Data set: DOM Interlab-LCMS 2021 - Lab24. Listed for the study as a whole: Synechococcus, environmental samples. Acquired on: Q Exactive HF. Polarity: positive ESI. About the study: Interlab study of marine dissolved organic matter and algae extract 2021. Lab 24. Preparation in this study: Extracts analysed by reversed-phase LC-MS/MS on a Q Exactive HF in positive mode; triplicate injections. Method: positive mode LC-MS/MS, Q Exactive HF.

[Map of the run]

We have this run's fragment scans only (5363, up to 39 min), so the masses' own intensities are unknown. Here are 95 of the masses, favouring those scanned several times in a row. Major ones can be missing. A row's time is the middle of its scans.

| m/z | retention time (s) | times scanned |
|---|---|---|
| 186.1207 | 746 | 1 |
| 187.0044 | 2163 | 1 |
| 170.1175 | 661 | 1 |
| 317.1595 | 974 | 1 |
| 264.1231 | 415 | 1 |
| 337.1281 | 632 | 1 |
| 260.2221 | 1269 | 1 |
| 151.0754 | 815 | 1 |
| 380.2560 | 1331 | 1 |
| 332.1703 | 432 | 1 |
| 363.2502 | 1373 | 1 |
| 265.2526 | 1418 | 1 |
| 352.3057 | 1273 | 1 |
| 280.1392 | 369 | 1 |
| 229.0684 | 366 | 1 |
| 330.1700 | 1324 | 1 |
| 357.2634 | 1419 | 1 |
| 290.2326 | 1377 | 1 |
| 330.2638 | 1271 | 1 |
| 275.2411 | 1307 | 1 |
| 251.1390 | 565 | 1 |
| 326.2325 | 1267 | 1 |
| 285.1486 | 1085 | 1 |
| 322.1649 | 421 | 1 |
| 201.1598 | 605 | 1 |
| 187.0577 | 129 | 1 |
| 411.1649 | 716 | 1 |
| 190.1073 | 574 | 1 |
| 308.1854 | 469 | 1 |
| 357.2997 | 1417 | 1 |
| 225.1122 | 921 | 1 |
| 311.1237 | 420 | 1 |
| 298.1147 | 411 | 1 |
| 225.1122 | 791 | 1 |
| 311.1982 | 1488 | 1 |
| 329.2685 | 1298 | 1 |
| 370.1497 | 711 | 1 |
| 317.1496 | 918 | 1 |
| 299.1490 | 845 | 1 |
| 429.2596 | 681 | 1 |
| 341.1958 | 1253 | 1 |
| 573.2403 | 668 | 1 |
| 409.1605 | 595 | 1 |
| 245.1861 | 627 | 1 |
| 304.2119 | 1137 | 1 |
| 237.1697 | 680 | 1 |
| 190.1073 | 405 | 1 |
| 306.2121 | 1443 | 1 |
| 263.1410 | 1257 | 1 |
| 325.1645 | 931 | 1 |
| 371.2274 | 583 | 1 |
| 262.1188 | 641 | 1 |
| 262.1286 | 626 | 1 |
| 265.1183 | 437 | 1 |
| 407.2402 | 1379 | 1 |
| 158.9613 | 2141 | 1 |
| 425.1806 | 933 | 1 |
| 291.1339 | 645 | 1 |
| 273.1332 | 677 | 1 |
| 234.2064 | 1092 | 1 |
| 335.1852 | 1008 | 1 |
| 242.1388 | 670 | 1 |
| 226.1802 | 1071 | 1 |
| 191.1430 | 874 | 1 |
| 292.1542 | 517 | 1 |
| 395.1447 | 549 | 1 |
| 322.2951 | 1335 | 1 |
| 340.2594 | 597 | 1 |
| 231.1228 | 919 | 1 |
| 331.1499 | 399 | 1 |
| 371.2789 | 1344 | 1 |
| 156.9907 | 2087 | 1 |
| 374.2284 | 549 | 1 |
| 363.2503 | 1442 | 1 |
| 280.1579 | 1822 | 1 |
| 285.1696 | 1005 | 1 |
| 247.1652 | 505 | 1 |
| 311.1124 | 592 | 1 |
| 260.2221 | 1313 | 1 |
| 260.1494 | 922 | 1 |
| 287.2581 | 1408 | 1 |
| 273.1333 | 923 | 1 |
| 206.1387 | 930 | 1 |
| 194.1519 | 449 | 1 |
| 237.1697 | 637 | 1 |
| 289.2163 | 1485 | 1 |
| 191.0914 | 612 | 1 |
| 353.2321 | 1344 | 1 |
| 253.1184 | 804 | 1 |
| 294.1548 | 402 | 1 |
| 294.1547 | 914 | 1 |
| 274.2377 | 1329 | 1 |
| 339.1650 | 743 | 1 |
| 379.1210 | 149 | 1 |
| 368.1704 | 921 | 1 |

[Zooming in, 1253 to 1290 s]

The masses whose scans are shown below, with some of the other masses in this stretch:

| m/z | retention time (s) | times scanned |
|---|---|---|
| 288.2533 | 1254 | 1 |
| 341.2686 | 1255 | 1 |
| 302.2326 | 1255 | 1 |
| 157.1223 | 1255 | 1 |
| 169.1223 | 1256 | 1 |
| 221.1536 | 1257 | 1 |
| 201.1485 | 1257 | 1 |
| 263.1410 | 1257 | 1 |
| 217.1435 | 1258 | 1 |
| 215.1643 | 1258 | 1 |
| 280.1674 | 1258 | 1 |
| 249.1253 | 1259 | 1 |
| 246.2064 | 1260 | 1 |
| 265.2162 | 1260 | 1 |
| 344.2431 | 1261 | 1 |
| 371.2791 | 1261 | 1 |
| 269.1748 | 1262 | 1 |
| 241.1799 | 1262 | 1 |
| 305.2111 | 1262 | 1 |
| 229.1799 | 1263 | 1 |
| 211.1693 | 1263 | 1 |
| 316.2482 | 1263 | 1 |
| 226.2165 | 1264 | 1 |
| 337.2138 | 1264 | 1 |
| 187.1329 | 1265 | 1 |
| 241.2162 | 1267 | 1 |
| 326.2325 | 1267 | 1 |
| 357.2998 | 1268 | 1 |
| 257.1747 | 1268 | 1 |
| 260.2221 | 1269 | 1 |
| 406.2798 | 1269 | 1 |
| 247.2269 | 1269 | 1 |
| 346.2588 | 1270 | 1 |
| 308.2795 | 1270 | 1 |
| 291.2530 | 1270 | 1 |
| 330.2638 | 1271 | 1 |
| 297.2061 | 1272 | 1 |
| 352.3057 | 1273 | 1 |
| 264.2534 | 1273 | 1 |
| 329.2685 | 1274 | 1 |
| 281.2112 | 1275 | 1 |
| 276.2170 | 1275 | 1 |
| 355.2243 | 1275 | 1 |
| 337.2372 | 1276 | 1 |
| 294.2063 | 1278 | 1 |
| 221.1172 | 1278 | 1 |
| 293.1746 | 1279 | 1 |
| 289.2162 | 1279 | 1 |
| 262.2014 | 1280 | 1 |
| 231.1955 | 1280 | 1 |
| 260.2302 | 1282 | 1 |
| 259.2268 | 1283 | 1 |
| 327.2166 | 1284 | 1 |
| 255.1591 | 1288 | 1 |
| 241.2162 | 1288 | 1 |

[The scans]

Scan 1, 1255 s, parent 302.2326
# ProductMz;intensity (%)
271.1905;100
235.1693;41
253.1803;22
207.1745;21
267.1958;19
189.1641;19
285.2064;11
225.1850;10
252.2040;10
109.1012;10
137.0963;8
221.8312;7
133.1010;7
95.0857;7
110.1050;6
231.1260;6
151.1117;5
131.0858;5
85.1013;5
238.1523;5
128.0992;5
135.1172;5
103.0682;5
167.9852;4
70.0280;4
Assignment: Ion formula C16H32NO4+; adduct and structure open. Confidence 1.00.
Peaks: m/z 285.2064 C16H29O4+ (NH3 lost); m/z 271.1905 C15H27O4+ (CH5N lost); m/z 267.1958 C16H27O3+ (H2O + NH3 lost); m/z 253.1803 C15H25O3+; m/z 235.1693 C15H23O2+; m/z 225.1850 C14H25O2+ (C2H7NO2 lost); m/z 207.1745 C14H23O+; m/z 189.1641 C14H21+; m/z 151.1117 C10H15O+; m/z 137.0963 C9H13O+; m/z 135.1172 C10H15+; m/z 133.1010 C10H13+; m/z 131.0858 C10H11+; m/z 109.1012 C8H13+ (C8H19NO4 lost); m/z 95.0857 C7H11+; m/z 85.1013 C6H13+

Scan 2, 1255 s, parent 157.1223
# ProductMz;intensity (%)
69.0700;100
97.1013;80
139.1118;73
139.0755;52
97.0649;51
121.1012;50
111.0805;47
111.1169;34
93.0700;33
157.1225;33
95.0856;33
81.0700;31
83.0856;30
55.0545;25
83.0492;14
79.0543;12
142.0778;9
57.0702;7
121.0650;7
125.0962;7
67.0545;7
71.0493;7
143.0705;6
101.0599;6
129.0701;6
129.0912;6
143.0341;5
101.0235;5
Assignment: Likely formula C9H16O2 ([M+H]+, ion C9H17O2+). Confidence 0.97.
Peaks: m/z 157.1225 C9H17O2+ (precursor); m/z 139.1118 C9H15O+ (H2O lost); m/z 129.0912 C7H13O2+ (C2H4 lost); m/z 125.0962 C8H13O+ (CH4O lost); m/z 121.1012 C9H13+ (2 H2O lost); m/z 111.1169 C8H15+ (CH2O2 lost); m/z 111.0805 C7H11O+ (C2H6O lost); m/z 101.0599 C5H9O2+ (C4H8 lost); m/z 97.1013 C7H13+ (C2H4O2 lost); m/z 97.0649 C6H9O+ (C3H8O lost); m/z 95.0856 C7H11+ (C2H6O2 lost); m/z 93.0700 C7H9+; m/z 83.0856 C6H11+ (C3H6O2 lost); m/z 83.0492 C5H7O+ (C4H10O lost); m/z 81.0700 C6H9+ (C3H8O2 lost); m/z 79.0543 C6H7+; m/z 71.0493 C4H7O+ (C5H10O lost); m/z 69.0700 C5H9+ (C4H8O2 lost); m/z 67.0545 C5H7+ (C4H10O2 lost); m/z 57.0702 C4H9+ (C5H8O2 lost); m/z 55.0545 C4H7+ (C5H10O2 lost)

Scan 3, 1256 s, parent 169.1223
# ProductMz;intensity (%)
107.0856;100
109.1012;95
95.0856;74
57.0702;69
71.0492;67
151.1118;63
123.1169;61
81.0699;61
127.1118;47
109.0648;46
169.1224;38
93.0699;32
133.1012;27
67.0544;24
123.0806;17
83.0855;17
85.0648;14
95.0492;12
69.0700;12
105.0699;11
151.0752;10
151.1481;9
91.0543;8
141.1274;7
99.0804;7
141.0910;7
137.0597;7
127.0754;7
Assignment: Ion formula C10H17O2+; adduct and structure open. Confidence 1.00.
Peaks: m/z 169.1224 C10H17O2+ (precursor); m/z 151.1118 C10H15O+ (H2O lost); m/z 141.1274 C9H17O+ (CO lost); m/z 141.0910 C8H13O2+ (C2H4 lost); m/z 133.1012 C10H13+ (2 H2O lost); m/z 127.1118 C8H15O+ (C2H2O lost); m/z 127.0754 C7H11O2+ (C3H6 lost); m/z 123.1169 C9H15+ (CH2O2 lost); m/z 123.0806 C8H11O+ (C2H6O lost); m/z 109.1012 C8H13+ (C2H4O2 lost); m/z 109.0648 C7H9O+ (C3H8O lost); m/z 107.0856 C8H11+ (C2H6O2 lost); m/z 105.0699 C8H9+; m/z 99.0804 C6H11O+ (C4H6O lost); m/z 95.0856 C7H11+ (C3H6O2 lost); m/z 95.0492 C6H7O+ (C4H10O lost); m/z 93.0699 C7H9+ (C3H8O2 lost); m/z 91.0543 C7H7+; m/z 85.0648 C5H9O+ (C5H8O lost); m/z 83.0855 C6H11+ (C4H6O2 lost); m/z 81.0699 C6H9+ (C4H8O2 lost); m/z 71.0492 C4H7O+ (C6H10O lost); m/z 69.0700 C5H9+ (C5H8O2 lost); m/z 67.0544 C5H7+ (C5H10O2 lost); m/z 57.0702 C4H9+ (C6H8O2 lost)

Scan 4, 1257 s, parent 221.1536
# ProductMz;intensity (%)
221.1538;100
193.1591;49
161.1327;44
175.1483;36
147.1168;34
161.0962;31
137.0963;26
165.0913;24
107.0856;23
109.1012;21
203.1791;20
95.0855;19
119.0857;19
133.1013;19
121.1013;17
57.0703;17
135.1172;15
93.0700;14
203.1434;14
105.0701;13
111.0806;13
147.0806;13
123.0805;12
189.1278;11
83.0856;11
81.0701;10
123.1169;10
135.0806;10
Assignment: Ion formula C14H21O2+; adduct and structure open. Confidence 1.00.
Peaks: m/z 221.1538 C14H21O2+ (precursor); m/z 203.1434 C14H19O+ (H2O lost); m/z 193.1591 C13H21O+ (CO lost); m/z 189.1278 C13H17O+ (CH4O lost); m/z 175.1483 C13H19+ (CH2O2 lost); m/z 165.0913 C10H13O2+ (C4H8 lost); m/z 161.1327 C12H17+ (C2H4O2 lost); m/z 161.0962 C11H13O+ (C3H8O lost); m/z 147.1168 C11H15+ (C3H6O2 lost); m/z 147.0806 C10H11O+ (C4H10O lost); m/z 137.0963 C9H13O+ (C5H8O lost); m/z 135.1172 C10H15+ (C4H6O2 lost); m/z 135.0806 C9H11O+ (C5H10O lost); m/z 133.1013 C10H13+ (C4H8O2 lost); m/z 123.1169 C9H15+ (C5H6O2 lost); m/z 123.0805 C8H11O+ (C6H10O lost); m/z 121.1013 C9H13+ (C5H8O2 lost); m/z 119.0857 C9H11+ (C5H10O2 lost); m/z 111.0806 C7H11O+ (C7H10O lost); m/z 109.1012 C8H13+ (C6H8O2 lost); m/z 107.0856 C8H11+ (C6H10O2 lost); m/z 105.0701 C8H9+ (C6H12O2 lost); m/z 95.0855 C7H11+ (C7H10O2 lost); m/z 93.0700 C7H9+ (C7H12O2 lost); m/z 83.0856 C6H11+ (C8H10O2 lost); m/z 81.0701 C6H9+ (C8H12O2 lost); m/z 57.0703 C4H9+ (C10H12O2 lost)

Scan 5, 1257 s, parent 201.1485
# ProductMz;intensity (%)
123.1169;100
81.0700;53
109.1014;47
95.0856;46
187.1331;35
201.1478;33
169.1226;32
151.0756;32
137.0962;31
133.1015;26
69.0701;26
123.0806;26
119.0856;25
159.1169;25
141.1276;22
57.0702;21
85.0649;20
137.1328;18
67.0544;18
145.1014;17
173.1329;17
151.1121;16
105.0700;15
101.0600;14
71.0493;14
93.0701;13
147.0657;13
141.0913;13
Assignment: Likely formula C11H20O3 ([M+H]+, ion C11H21O3+). Confidence 0.94.
Peaks: m/z 201.1478 C11H21O3+ (precursor); m/z 187.1331 C10H19O3+ (CH2 lost); m/z 169.1226 C10H17O2+ (CH4O lost); m/z 151.1121 C10H15O+; m/z 141.1276 C9H17O+ (C2H4O2 lost); m/z 141.0913 C8H13O2+ (C3H8O lost); m/z 137.1328 C10H17+ (CH2O2 + H2O lost); m/z 137.0962 C9H13O+; m/z 133.1015 C10H13+; m/z 123.1169 C9H15+ (C2H6O3 lost); m/z 123.0806 C8H11O+; m/z 119.0856 C9H11+; m/z 109.1014 C8H13+ (C3H8O3 lost); m/z 105.0700 C8H9+; m/z 101.0600 C5H9O2+ (C6H12O lost); m/z 95.0856 C7H11+ (C4H10O3 lost); m/z 93.0701 C7H9+; m/z 85.0649 C5H9O+ (C6H12O2 lost); m/z 81.0700 C6H9+ (C5H12O3 lost); m/z 71.0493 C4H7O+ (C7H14O2 lost); m/z 69.0701 C5H9+ (C6H12O3 lost); m/z 67.0544 C5H7+ (C6H14O3 lost); m/z 57.0702 C4H9+ (C7H12O3 lost)

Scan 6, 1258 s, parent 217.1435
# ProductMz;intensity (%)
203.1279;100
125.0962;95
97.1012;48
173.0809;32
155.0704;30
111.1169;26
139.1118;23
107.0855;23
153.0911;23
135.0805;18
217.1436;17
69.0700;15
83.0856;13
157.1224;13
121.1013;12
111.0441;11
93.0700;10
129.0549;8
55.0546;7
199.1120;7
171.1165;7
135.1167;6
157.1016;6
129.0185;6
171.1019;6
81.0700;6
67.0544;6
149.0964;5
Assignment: Likely formula C11H20O4 ([M+H]+, ion C11H21O4+). Confidence 0.96.
Peaks: m/z 217.1436 C11H21O4+ (precursor); m/z 203.1279 C10H19O4+ (CH2 lost); m/z 173.0809 C8H13O4+ (C3H8 lost); m/z 171.1019 C9H15O3+ (C2H6O lost); m/z 157.1224 C9H17O2+ (C2H4O2 lost); m/z 155.0704 C8H11O3+; m/z 153.0911 C9H13O2+; m/z 149.0964 C10H13O+; m/z 139.1118 C9H15O+ (C2H6O3 lost); m/z 135.1167 C10H15+; m/z 135.0805 C9H11O+; m/z 129.0549 C6H9O3+ (C5H12O lost); m/z 125.0962 C8H13O+ (C3H8O3 lost); m/z 121.1013 C9H13+; m/z 111.1169 C8H15+ (C3H6O4 lost); m/z 111.0441 C6H7O2+; m/z 107.0855 C8H11+; m/z 97.1012 C7H13+ (C4H8O4 lost); m/z 93.0700 C7H9+; m/z 83.0856 C6H11+ (C5H10O4 lost); m/z 81.0700 C6H9+ (C5H12O4 lost); m/z 69.0700 C5H9+ (C6H12O4 lost); m/z 67.0544 C5H7+ (C6H14O4 lost); m/z 55.0546 C4H7+ (C7H14O4 lost)

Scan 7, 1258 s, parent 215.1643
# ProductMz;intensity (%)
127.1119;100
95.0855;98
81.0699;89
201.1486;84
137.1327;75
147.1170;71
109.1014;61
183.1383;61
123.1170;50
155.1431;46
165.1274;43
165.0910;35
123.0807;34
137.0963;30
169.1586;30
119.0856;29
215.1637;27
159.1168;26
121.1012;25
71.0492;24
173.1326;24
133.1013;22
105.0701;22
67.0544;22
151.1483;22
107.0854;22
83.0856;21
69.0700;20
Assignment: Likely formula C12H22O3 ([M+H]+, ion C12H23O3+). Confidence 0.96.
Peaks: m/z 215.1637 C12H23O3+ (precursor); m/z 201.1486 C11H21O3+ (CH2 lost); m/z 183.1383 C11H19O2+ (CH4O lost); m/z 169.1586 C11H21O+ (CH2O2 lost); m/z 165.1274 C11H17O+; m/z 155.1431 C10H19O+ (C2H4O2 lost); m/z 151.1483 C11H19+ (CH2O2 + H2O lost); m/z 147.1170 C11H15+; m/z 137.1327 C10H17+ (C2H6O3 lost); m/z 137.0963 C9H13O+; m/z 133.1013 C10H13+; m/z 127.1119 C8H15O+ (C4H8O2 lost); m/z 123.1170 C9H15+ (C3H8O3 lost); m/z 121.1012 C9H13+; m/z 119.0856 C9H11+; m/z 109.1014 C8H13+ (C4H10O3 lost); m/z 107.0854 C8H11+; m/z 105.0701 C8H9+; m/z 95.0855 C7H11+ (C5H12O3 lost); m/z 83.0856 C6H11+ (C6H12O3 lost); m/z 81.0699 C6H9+ (C6H14O3 lost); m/z 71.0492 C4H7O+ (C8H16O2 lost); m/z 69.0700 C5H9+ (C7H14O3 lost); m/z 67.0544 C5H7+ (C7H16O3 lost)

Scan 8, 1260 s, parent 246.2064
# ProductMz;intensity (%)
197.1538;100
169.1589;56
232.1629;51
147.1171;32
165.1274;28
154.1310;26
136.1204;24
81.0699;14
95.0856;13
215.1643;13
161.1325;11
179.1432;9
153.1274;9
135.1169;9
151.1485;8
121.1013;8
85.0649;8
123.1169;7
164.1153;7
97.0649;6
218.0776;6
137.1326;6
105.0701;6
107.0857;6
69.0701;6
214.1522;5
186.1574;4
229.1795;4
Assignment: Likely formula C13H24O3 ([M+NH4]+, ion C13H28NO3+). Confidence 0.97.
Peaks: m/z 229.1795 C13H25O3+ (NH3 lost); m/z 215.1643 C12H23O3+ (CH5N lost); m/z 197.1538 C12H21O2+; m/z 179.1432 C12H19O+; m/z 169.1589 C11H21O+ (C2H7NO2 lost); m/z 165.1274 C11H17O+; m/z 161.1325 C12H17+; m/z 153.1274 C10H17O+; m/z 151.1485 C11H19+; m/z 147.1171 C11H15+; m/z 137.1326 C10H17+; m/z 135.1169 C10H15+; m/z 123.1169 C9H15+; m/z 121.1013 C9H13+; m/z 107.0857 C8H11+; m/z 105.0701 C8H9+; m/z 97.0649 C6H9O+; m/z 95.0856 C7H11+; m/z 85.0649 C5H9O+ (C8H19NO2 lost); m/z 81.0699 C6H9+; m/z 69.0701 C5H9+ (C8H19NO3 lost)

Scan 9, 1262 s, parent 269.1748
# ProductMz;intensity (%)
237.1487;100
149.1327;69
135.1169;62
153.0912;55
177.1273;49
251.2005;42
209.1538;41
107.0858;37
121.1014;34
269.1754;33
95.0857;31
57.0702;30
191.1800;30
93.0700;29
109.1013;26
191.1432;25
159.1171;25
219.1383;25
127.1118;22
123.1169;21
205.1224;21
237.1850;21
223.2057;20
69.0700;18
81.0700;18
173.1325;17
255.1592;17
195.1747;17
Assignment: Ion formula C15H25O4+; adduct and structure open. Confidence 1.00.
Peaks: m/z 269.1754 C15H25O4+ (precursor); m/z 255.1592 C14H23O4+ (CH2 lost); m/z 237.1487 C14H21O3+ (CH4O lost); m/z 219.1383 C14H19O2+; m/z 209.1538 C13H21O2+ (C2H4O2 lost); m/z 205.1224 C13H17O2+; m/z 195.1747 C13H23O+ (C2H2O3 lost); m/z 191.1800 C14H23+ (CH2O4 lost); m/z 191.1432 C13H19O+ (C2H6O3 lost); m/z 177.1273 C12H17O+ (C3H8O3 lost); m/z 173.1325 C13H17+; m/z 159.1171 C12H15+; m/z 153.0912 C9H13O2+ (C6H12O2 lost); m/z 149.1327 C11H17+ (C4H8O4 lost); m/z 135.1169 C10H15+ (C5H10O4 lost); m/z 127.1118 C8H15O+ (C7H10O3 lost); m/z 123.1169 C9H15+ (C6H10O4 lost); m/z 121.1014 C9H13+ (C6H12O4 lost); m/z 109.1013 C8H13+ (C7H12O4 lost); m/z 107.0858 C8H11+ (C7H14O4 lost); m/z 95.0857 C7H11+ (C8H14O4 lost); m/z 93.0700 C7H9+ (C8H16O4 lost); m/z 81.0700 C6H9+ (C9H16O4 lost); m/z 69.0700 C5H9+; m/z 57.0702 C4H9+

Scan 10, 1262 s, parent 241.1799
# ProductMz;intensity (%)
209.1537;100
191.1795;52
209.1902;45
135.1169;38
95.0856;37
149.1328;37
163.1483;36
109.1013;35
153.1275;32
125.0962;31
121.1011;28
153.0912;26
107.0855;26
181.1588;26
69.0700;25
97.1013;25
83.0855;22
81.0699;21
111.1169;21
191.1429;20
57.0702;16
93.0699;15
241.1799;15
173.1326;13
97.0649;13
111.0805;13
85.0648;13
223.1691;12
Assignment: Ion formula C14H25O3+; adduct and structure open. Confidence 1.00.
Peaks: m/z 241.1799 C14H25O3+ (precursor); m/z 223.1691 C14H23O2+ (H2O lost); m/z 209.1537 C13H21O2+ (CH4O lost); m/z 191.1429 C13H19O+; m/z 181.1588 C12H21O+ (C2H4O2 lost); m/z 173.1326 C13H17+; m/z 163.1483 C12H19+ (C2H6O3 lost); m/z 153.1275 C10H17O+ (C4H8O2 lost); m/z 153.0912 C9H13O2+ (C5H12O lost); m/z 149.1328 C11H17+ (C3H8O3 lost); m/z 135.1169 C10H15+ (C4H10O3 lost); m/z 125.0962 C8H13O+ (C6H12O2 lost); m/z 121.1011 C9H13+ (C5H12O3 lost); m/z 111.1169 C8H15+ (C6H10O3 lost); m/z 111.0805 C7H11O+ (C7H14O2 lost); m/z 109.1013 C8H13+ (C6H12O3 lost); m/z 107.0855 C8H11+ (C6H14O3 lost); m/z 97.1013 C7H13+ (C7H12O3 lost); m/z 97.0649 C6H9O+ (C8H16O2 lost); m/z 95.0856 C7H11+ (C7H14O3 lost); m/z 93.0699 C7H9+ (C7H16O3 lost); m/z 85.0648 C5H9O+ (C9H16O2 lost); m/z 83.0855 C6H11+ (C8H14O3 lost); m/z 81.0699 C6H9+ (C8H16O3 lost); m/z 69.0700 C5H9+ (C9H16O3 lost); m/z 57.0702 C4H9+ (C10H16O3 lost)

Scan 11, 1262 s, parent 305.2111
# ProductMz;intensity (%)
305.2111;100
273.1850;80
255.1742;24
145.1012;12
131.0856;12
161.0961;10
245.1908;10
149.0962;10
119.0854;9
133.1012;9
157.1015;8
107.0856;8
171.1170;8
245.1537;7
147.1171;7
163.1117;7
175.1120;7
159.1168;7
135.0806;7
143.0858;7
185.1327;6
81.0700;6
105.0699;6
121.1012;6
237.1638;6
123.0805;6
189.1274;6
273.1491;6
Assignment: Ion formula C19H29O3+; adduct and structure open. Confidence 1.00.
Peaks: m/z 305.2111 C19H29O3+ (precursor); m/z 273.1850 C18H25O2+ (CH4O lost); m/z 255.1742 C18H23O+; m/z 245.1908 C17H25O+ (C2H4O2 lost); m/z 245.1537 C16H21O2+ (C3H8O lost); m/z 237.1638 C18H21+; m/z 189.1274 C13H17O+ (C6H12O2 lost); m/z 185.1327 C14H17+ (C5H12O3 lost); m/z 175.1120 C12H15O+ (C7H14O2 lost); m/z 171.1170 C13H15+ (C6H14O3 lost); m/z 163.1117 C11H15O+ (C8H14O2 lost); m/z 161.0961 C11H13O+ (C8H16O2 lost); m/z 159.1168 C12H15+ (C7H14O3 lost); m/z 157.1015 C12H13+ (C7H16O3 lost); m/z 149.0962 C10H13O+ (C9H16O2 lost); m/z 147.1171 C11H15+ (C8H14O3 lost); m/z 145.1012 C11H13+ (C8H16O3 lost); m/z 143.0858 C11H11+ (C8H18O3 lost); m/z 135.0806 C9H11O+ (C10H18O2 lost); m/z 133.1012 C10H13+ (C9H16O3 lost); m/z 131.0856 C10H11+ (C9H18O3 lost); m/z 123.0805 C8H11O+ (C11H18O2 lost); m/z 121.1012 C9H13+ (C10H16O3 lost); m/z 119.0854 C9H11+ (C10H18O3 lost); m/z 107.0856 C8H11+ (C11H18O3 lost); m/z 105.0699 C8H9+; m/z 81.0700 C6H9+

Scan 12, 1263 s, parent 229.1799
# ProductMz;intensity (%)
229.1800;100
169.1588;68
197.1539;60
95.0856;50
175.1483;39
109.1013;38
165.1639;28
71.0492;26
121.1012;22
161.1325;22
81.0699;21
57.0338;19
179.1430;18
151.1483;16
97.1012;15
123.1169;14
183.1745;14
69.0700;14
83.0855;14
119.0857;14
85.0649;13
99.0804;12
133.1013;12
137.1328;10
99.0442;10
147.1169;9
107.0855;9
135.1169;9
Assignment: Likely formula C13H24O3 ([M+H]+, ion C13H25O3+). Confidence 0.97.
Structure candidates for C13H24O3 [M+H]+, most likely first: Methyl 5-oxododecanoate, CCCCCCCC(=O)CCCC(=O)OC 24%; methyl 8-oxododecanoate, CCCCC(=O)CCCCCCC(=O)OC 4%; something else 72%
Peaks: m/z 229.1800 C13H25O3+ (precursor); m/z 197.1539 C12H21O2+ (CH4O lost); m/z 183.1745 C12H23O+ (CH2O2 lost); m/z 179.1430 C12H19O+; m/z 175.1483 C13H19+ (3 H2O lost); m/z 169.1588 C11H21O+ (C2H4O2 lost); m/z 165.1639 C12H21+ (CH2O2 + H2O lost); m/z 161.1325 C12H17+; m/z 151.1483 C11H19+ (C2H6O3 lost); m/z 147.1169 C11H15+; m/z 137.1328 C10H17+ (C3H8O3 lost); m/z 135.1169 C10H15+; m/z 133.1013 C10H13+; m/z 123.1169 C9H15+ (C4H10O3 lost); m/z 121.1012 C9H13+; m/z 119.0857 C9H11+; m/z 109.1013 C8H13+ (C5H12O3 lost); m/z 107.0855 C8H11+; m/z 99.0804 C6H11O+ (C7H14O2 lost); m/z 99.0442 C5H7O2+ (C8H18O lost); m/z 97.1012 C7H13+ (C6H12O3 lost); m/z 95.0856 C7H11+ (C6H14O3 lost); m/z 85.0649 C5H9O+ (C8H16O2 lost); m/z 83.0855 C6H11+ (C7H14O3 lost); m/z 81.0699 C6H9+ (C7H16O3 lost); m/z 71.0492 C4H7O+ (C9H18O2 lost); m/z 69.0700 C5H9+ (C8H16O3 lost); m/z 57.0338 C3H5O+ (C10H20O2 lost)

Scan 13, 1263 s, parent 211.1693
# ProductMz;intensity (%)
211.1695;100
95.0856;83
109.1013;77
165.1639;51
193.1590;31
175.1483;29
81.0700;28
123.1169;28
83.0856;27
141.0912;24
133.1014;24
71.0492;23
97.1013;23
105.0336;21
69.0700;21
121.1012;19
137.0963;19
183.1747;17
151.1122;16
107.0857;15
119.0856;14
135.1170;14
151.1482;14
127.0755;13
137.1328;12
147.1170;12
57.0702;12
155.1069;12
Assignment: Ion formula C13H23O2+; adduct and structure open. Confidence 1.00.
Peaks: m/z 211.1695 C13H23O2+ (precursor); m/z 193.1590 C13H21O+ (H2O lost); m/z 183.1747 C12H23O+ (CO lost); m/z 175.1483 C13H19+ (2 H2O lost); m/z 165.1639 C12H21+ (CH2O2 lost); m/z 155.1069 C9H15O2+ (C4H8 lost); m/z 151.1482 C11H19+ (C2H4O2 lost); m/z 151.1122 C10H15O+ (C3H8O lost); m/z 147.1170 C11H15+; m/z 141.0912 C8H13O2+ (C5H10 lost); m/z 137.1328 C10H17+ (C3H6O2 lost); m/z 137.0963 C9H13O+ (C4H10O lost); m/z 135.1170 C10H15+ (C3H8O2 lost); m/z 133.1014 C10H13+; m/z 127.0755 C7H11O2+ (C6H12 lost); m/z 123.1169 C9H15+ (C4H8O2 lost); m/z 121.1012 C9H13+ (C4H10O2 lost); m/z 109.1013 C8H13+ (C5H10O2 lost); m/z 107.0857 C8H11+ (C5H12O2 lost); m/z 97.1013 C7H13+ (C6H10O2 lost); m/z 95.0856 C7H11+ (C6H12O2 lost); m/z 83.0856 C6H11+ (C7H12O2 lost); m/z 81.0700 C6H9+ (C7H14O2 lost); m/z 71.0492 C4H7O+ (C9H16O lost); m/z 69.0700 C5H9+ (C8H14O2 lost); m/z 57.0702 C4H9+ (C9H14O2 lost)

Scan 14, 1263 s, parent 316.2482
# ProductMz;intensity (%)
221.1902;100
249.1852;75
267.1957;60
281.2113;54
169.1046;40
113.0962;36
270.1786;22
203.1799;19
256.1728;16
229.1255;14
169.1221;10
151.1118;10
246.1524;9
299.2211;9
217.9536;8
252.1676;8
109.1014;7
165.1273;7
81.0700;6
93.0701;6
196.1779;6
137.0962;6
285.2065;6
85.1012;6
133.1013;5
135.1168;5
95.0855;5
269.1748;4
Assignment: Likely formula C17H30O4 ([M+NH4]+, ion C17H34NO4+). Confidence 0.96.
Peaks: m/z 299.2211 C17H31O4+ (NH3 lost); m/z 285.2065 C16H29O4+ (CH5N lost); m/z 281.2113 C17H29O3+ (H2O + NH3 lost); m/z 267.1957 C16H27O3+; m/z 249.1852 C16H25O2+; m/z 221.1902 C15H25O+; m/z 203.1799 C15H23+; m/z 169.1221 C10H17O2+ (C7H17NO2 lost); m/z 165.1273 C11H17O+; m/z 151.1118 C10H15O+; m/z 137.0962 C9H13O+; m/z 135.1168 C10H15+; m/z 133.1013 C10H13+; m/z 113.0962 C7H13O+; m/z 109.1014 C8H13+; m/z 95.0855 C7H11+; m/z 93.0701 C7H9+; m/z 85.1012 C6H13+; m/z 81.0700 C6H9+

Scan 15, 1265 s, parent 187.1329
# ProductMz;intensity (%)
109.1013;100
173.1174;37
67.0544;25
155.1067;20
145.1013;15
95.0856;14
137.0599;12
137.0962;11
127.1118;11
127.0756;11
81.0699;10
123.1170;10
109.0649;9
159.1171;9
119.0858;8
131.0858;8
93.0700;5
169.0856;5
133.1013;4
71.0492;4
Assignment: Ion formula C10H19O3+; adduct and structure open. Confidence 1.00.
Peaks: m/z 173.1174 C9H17O3+ (CH2 lost); m/z 155.1067 C9H15O2+ (CH4O lost); m/z 137.0962 C9H13O+; m/z 133.1013 C10H13+ (3 H2O lost); m/z 127.1118 C8H15O+ (C2H4O2 lost); m/z 127.0756 C7H11O2+ (C3H8O lost); m/z 123.1170 C9H15+ (CH2O2 + H2O lost); m/z 119.0858 C9H11+; m/z 109.1013 C8H13+ (C2H6O3 lost); m/z 109.0649 C7H9O+; m/z 95.0856 C7H11+ (C3H8O3 lost); m/z 93.0700 C7H9+; m/z 81.0699 C6H9+ (C4H10O3 lost); m/z 71.0492 C4H7O+ (C6H12O2 lost); m/z 67.0544 C5H7+ (C5H12O3 lost)

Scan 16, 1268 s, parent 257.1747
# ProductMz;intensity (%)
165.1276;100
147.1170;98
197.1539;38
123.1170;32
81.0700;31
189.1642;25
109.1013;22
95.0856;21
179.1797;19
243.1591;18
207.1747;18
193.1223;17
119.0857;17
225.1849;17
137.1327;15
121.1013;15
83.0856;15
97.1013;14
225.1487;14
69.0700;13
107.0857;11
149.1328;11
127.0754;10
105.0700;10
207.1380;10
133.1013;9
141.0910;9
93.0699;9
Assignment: Likely formula C14H24O4 ([M+H]+, ion C14H25O4+). Confidence 0.95.
Peaks: m/z 243.1591 C13H23O4+ (CH2 lost); m/z 225.1487 C13H21O3+ (CH4O lost); m/z 207.1380 C13H19O2+; m/z 197.1539 C12H21O2+ (C2H4O2 lost); m/z 193.1223 C12H17O2+; m/z 179.1797 C13H23+ (CH2O4 lost); m/z 165.1276 C11H17O+ (C3H8O3 lost); m/z 149.1328 C11H17+ (C3H8O4 lost); m/z 147.1170 C11H15+; m/z 141.0910 C8H13O2+ (C6H12O2 lost); m/z 137.1327 C10H17+ (C4H8O4 lost); m/z 133.1013 C10H13+; m/z 127.0754 C7H11O2+ (C7H14O2 lost); m/z 123.1170 C9H15+ (C5H10O4 lost); m/z 121.1013 C9H13+ (C5H12O4 lost); m/z 119.0857 C9H11+; m/z 109.1013 C8H13+ (C6H12O4 lost); m/z 107.0857 C8H11+ (C6H14O4 lost); m/z 105.0700 C8H9+; m/z 97.1013 C7H13+ (C7H12O4 lost); m/z 95.0856 C7H11+ (C7H14O4 lost); m/z 93.0699 C7H9+ (C7H16O4 lost); m/z 83.0856 C6H11+ (C8H14O4 lost); m/z 81.0700 C6H9+ (C8H16O4 lost); m/z 69.0700 C5H9+ (C9H16O4 lost)

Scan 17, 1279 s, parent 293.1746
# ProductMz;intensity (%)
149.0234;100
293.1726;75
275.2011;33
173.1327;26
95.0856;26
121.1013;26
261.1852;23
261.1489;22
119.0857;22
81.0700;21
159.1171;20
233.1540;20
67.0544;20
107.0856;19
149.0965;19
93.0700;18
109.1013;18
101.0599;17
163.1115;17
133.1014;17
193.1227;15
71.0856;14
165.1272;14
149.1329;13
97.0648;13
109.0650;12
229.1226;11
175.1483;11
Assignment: Mass differences fit CH4O to 261.1489, C2H4O2 to 233.1540. By mass alone: 173.1327 C13H17+, 165.1272 C11H17O+, 163.1115 C11H15O+, 159.1171 C12H15+, 149.1329 C11H17+, 149.0965 C10H13O+, 133.1014 C10H13+, 121.1013 C9H13+, 119.0857 C9H11+, 109.1013 C8H13+, 109.0650 C7H9O+, 107.0856 C8H11+, 101.0599 C5H9O2+, 97.0648 C6H9O+, 95.0856 C7H11+, 93.0700 C7H9+, 81.0700 C6H9+, 71.0856 C5H11+, 67.0544 C5H7+.

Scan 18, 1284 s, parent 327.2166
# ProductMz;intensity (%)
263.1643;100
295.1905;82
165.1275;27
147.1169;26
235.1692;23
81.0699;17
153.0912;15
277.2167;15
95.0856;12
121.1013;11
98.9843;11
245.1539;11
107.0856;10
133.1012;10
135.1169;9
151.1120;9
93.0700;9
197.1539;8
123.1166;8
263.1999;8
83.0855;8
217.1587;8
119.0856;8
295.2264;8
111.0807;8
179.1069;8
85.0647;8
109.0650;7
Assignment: Likely formula C18H30O5 ([M+H]+, ion C18H31O5+). Confidence 0.86.
Peaks: m/z 295.1905 C17H27O4+ (CH4O lost); m/z 263.1999 C17H27O2+ (CH2O2 + H2O lost); m/z 263.1643 C16H23O3+; m/z 245.1539 C16H21O2+; m/z 235.1692 C15H23O2+ (C3H8O3 lost); m/z 217.1587 C15H21O+; m/z 197.1539 C12H21O2+ (C6H10O3 lost); m/z 179.1069 C11H15O2+ (C7H16O3 lost); m/z 165.1275 C11H17O+ (C7H14O4 lost); m/z 153.0912 C9H13O2+ (C9H18O3 lost); m/z 151.1120 C10H15O+ (C8H16O4 lost); m/z 147.1169 C11H15+ (C7H16O5 lost); m/z 135.1169 C10H15+ (C8H16O5 lost); m/z 133.1012 C10H13+ (C8H18O5 lost); m/z 123.1166 C9H15+; m/z 121.1013 C9H13+; m/z 119.0856 C9H11+; m/z 111.0807 C7H11O+; m/z 109.0650 C7H9O+; m/z 107.0856 C8H11+; m/z 95.0856 C7H11+; m/z 93.0700 C7H9+; m/z 85.0647 C5H9O+; m/z 83.0855 C6H11+; m/z 81.0699 C6H9+

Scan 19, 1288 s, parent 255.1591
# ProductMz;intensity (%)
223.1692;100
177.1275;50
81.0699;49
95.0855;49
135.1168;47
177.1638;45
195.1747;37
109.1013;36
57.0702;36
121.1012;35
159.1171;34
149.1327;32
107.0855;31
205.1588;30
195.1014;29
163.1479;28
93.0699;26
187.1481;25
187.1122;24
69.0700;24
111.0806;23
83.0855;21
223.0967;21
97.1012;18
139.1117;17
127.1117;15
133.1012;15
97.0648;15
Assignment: Tentative composition C14H23O4+. Confidence 0.84.
Peaks: m/z 195.1014 C11H15O3+ (C3H8O lost); m/z 187.1122 C13H15O+; m/z 177.1638 C13H21+ (CH2O4 lost); m/z 177.1275 C12H17O+ (C2H6O3 lost); m/z 163.1479 C12H19+ (C2H4O4 lost); m/z 159.1171 C12H15+; m/z 149.1327 C11H17+ (C3H6O4 lost); m/z 139.1117 C9H15O+ (C5H8O3 lost); m/z 135.1168 C10H15+ (C4H8O4 lost); m/z 133.1012 C10H13+ (C4H10O4 lost); m/z 127.1117 C8H15O+ (C6H8O3 lost); m/z 121.1012 C9H13+ (C5H10O4 lost); m/z 111.0806 C7H11O+ (C7H12O3 lost); m/z 109.1013 C8H13+ (C6H10O4 lost); m/z 107.0855 C8H11+ (C6H12O4 lost); m/z 97.1012 C7H13+ (C7H10O4 lost); m/z 97.0648 C6H9O+ (C8H14O3 lost); m/z 95.0855 C7H11+ (C7H12O4 lost); m/z 93.0699 C7H9+ (C7H14O4 lost); m/z 83.0855 C6H11+ (C8H12O4 lost); m/z 81.0699 C6H9+ (C8H14O4 lost); m/z 69.0700 C5H9+ (C9H14O4 lost); m/z 57.0702 C4H9+ (C10H14O4 lost)

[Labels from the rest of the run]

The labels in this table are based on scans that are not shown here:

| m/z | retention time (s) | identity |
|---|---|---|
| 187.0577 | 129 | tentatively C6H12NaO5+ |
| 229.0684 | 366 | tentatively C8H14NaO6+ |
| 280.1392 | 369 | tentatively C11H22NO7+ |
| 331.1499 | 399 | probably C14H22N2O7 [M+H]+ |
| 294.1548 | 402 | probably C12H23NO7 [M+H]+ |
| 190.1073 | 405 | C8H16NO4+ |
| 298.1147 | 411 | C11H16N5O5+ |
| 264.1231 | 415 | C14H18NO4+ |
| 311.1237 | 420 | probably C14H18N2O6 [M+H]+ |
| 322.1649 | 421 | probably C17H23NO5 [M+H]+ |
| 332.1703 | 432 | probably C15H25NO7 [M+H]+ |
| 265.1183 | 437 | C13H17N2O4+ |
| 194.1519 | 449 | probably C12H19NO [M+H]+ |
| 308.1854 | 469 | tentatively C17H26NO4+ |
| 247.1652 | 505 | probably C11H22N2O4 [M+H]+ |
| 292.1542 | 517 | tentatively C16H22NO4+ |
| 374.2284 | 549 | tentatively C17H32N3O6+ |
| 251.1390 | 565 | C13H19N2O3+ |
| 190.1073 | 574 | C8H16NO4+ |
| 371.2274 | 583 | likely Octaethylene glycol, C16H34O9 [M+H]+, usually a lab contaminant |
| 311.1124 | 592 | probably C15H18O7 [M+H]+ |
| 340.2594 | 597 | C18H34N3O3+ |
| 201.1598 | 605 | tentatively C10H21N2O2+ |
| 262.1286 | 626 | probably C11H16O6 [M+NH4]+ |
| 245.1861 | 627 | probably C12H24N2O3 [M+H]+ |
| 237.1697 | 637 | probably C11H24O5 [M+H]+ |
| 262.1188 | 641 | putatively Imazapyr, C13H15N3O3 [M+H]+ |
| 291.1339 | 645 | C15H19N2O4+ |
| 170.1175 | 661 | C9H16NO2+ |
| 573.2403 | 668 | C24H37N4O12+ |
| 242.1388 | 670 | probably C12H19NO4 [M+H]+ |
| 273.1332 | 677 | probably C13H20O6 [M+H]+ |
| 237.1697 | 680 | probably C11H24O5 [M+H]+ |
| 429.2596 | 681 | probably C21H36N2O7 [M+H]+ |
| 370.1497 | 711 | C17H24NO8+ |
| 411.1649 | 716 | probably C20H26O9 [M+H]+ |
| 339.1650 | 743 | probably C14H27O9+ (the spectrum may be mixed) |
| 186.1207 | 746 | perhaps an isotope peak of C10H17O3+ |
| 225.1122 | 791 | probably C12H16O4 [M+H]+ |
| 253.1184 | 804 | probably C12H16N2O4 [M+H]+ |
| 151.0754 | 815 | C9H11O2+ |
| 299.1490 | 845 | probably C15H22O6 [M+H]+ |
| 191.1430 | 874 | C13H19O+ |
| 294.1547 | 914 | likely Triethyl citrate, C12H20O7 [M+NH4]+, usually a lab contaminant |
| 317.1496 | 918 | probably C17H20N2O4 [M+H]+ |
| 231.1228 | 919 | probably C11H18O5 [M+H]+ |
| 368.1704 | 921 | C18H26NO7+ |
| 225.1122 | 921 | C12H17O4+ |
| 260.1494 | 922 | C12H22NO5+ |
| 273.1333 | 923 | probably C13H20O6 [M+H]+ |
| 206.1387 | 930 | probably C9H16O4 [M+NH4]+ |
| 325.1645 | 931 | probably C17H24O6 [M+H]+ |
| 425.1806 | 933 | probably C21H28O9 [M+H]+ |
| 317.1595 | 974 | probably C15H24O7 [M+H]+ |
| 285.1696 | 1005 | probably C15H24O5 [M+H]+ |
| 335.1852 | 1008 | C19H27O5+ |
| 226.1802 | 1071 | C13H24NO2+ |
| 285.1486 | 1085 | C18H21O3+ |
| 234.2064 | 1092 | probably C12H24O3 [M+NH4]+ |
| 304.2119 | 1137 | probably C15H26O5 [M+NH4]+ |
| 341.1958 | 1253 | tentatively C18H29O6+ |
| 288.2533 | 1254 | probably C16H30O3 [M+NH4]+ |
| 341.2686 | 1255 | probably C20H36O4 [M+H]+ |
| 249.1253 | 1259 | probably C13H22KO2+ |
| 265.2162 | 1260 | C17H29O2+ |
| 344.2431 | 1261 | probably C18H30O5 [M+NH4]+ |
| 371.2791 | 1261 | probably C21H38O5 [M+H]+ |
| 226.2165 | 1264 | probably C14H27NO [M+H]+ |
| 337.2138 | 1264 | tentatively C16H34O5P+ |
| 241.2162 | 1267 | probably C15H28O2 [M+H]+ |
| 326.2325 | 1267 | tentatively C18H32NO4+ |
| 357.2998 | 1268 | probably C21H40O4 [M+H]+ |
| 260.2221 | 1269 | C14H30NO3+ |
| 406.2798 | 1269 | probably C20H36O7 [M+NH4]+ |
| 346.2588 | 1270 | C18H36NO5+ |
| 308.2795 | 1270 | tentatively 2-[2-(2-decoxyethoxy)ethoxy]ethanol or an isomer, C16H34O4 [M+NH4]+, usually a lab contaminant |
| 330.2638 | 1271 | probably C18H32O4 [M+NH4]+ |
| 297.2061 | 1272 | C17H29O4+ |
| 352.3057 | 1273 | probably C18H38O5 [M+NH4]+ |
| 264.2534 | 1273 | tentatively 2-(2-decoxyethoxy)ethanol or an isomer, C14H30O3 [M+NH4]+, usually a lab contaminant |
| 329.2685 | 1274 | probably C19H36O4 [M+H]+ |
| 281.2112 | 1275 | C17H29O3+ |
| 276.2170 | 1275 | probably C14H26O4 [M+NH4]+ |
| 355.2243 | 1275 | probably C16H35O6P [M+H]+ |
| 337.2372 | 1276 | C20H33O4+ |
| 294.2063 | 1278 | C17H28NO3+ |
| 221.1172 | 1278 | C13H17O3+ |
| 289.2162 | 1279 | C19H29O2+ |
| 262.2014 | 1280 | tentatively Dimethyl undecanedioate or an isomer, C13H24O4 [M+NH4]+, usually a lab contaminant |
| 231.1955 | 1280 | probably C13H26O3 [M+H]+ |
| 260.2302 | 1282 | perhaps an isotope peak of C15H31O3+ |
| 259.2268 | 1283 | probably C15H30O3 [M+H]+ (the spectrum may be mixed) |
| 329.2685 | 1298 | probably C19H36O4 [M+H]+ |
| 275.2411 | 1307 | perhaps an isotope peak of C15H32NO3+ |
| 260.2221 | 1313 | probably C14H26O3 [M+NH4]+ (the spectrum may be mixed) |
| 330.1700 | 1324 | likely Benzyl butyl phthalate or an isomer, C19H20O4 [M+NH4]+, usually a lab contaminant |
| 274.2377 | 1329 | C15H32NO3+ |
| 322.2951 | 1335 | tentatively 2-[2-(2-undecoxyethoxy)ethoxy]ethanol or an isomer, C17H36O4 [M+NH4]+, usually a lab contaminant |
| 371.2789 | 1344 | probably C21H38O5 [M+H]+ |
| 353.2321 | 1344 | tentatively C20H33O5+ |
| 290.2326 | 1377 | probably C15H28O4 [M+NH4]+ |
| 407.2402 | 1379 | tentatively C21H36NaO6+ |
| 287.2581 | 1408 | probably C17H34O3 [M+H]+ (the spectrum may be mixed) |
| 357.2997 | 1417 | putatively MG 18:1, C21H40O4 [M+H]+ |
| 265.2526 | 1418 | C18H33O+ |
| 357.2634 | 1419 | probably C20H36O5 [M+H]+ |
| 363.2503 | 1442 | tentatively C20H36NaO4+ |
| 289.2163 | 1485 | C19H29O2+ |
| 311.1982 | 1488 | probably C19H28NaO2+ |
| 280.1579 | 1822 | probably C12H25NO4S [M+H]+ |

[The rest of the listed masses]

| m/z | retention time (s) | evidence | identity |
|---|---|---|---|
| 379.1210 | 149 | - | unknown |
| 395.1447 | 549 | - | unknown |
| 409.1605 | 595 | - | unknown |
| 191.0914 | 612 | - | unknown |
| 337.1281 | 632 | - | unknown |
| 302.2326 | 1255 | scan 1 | C16H32NO4+ |
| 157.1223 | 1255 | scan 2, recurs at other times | probably C9H16O2 [M+H]+ (perhaps background, or a peak's tail) |
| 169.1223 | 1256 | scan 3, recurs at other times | C10H17O2+ (perhaps background, or a peak's tail) |
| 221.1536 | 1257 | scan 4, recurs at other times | C14H21O2+ (perhaps background, or a peak's tail) |
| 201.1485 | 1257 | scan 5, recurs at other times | probably C11H20O3 [M+H]+ (perhaps background, or a peak's tail) |
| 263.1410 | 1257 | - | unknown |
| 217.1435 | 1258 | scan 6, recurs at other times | probably C11H20O4 [M+H]+ (perhaps background, or a peak's tail) |
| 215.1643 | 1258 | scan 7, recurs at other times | probably C12H22O3 [M+H]+ (perhaps background, or a peak's tail) |
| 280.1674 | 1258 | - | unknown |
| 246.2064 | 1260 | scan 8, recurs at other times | probably C13H24O3 [M+NH4]+ (perhaps background, or a peak's tail) |
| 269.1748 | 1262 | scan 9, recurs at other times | C15H25O4+ (perhaps background, or a peak's tail) |
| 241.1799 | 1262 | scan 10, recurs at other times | C14H25O3+ (perhaps background, or a peak's tail) |
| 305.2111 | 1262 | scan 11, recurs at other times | C19H29O3+ (perhaps background, or a peak's tail) |
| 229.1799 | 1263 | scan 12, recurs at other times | probably C13H24O3 [M+H]+ (perhaps background, or a peak's tail) |
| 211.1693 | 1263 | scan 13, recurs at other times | C13H23O2+ (perhaps background, or a peak's tail) |
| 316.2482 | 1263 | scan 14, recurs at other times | probably C17H30O4 [M+NH4]+ (perhaps background, or a peak's tail) |
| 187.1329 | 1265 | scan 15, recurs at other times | C10H19O3+ (perhaps background, or a peak's tail) |
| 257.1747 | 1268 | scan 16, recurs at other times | probably C14H24O4 [M+H]+ (perhaps background, or a peak's tail) |
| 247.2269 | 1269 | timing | probably [M+H]+ of the molecule that gives 264.2534 (tentatively 2-(2-decoxyethoxy)ethanol or an isomer), usually a lab contaminant |
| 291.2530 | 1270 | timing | probably [M+H]+ of the molecule that gives 308.2795 (tentatively 2-[2-(2-decoxyethoxy)ethoxy]ethanol or an isomer), usually a lab contaminant |
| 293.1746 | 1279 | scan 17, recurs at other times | unknown (perhaps background, or a peak's tail) |
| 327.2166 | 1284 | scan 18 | probably C18H30O5 [M+H]+ |
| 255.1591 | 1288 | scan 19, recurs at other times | tentatively C14H23O4+ (perhaps background, or a peak's tail) |
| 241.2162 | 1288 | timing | probably [M+H-H2O]+ of the molecule that gives 259.2268 (C15H30O3) |
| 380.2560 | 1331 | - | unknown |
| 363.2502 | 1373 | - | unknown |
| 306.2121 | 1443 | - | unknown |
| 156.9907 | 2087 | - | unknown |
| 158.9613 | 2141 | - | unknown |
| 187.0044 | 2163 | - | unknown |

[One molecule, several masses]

- At 1270 s, 2 masses probably come from one molecule, tentatively 2-[2-(2-decoxyethoxy)ethoxy]ethanol or an isomer (C16H34O4), usually a lab contaminant: 308.2795 [M+NH4]+ and 291.2530 [M+H]+.
- At 1273 s, 2 masses probably come from one molecule, tentatively 2-(2-decoxyethoxy)ethanol or an isomer (C14H30O3), usually a lab contaminant: 264.2534 [M+NH4]+ and 247.2269 [M+H]+.
- At 1283 s, 2 masses probably come from one molecule, C15H30O3: 259.2268 [M+H]+ and 241.2162 [M+H-H2O]+.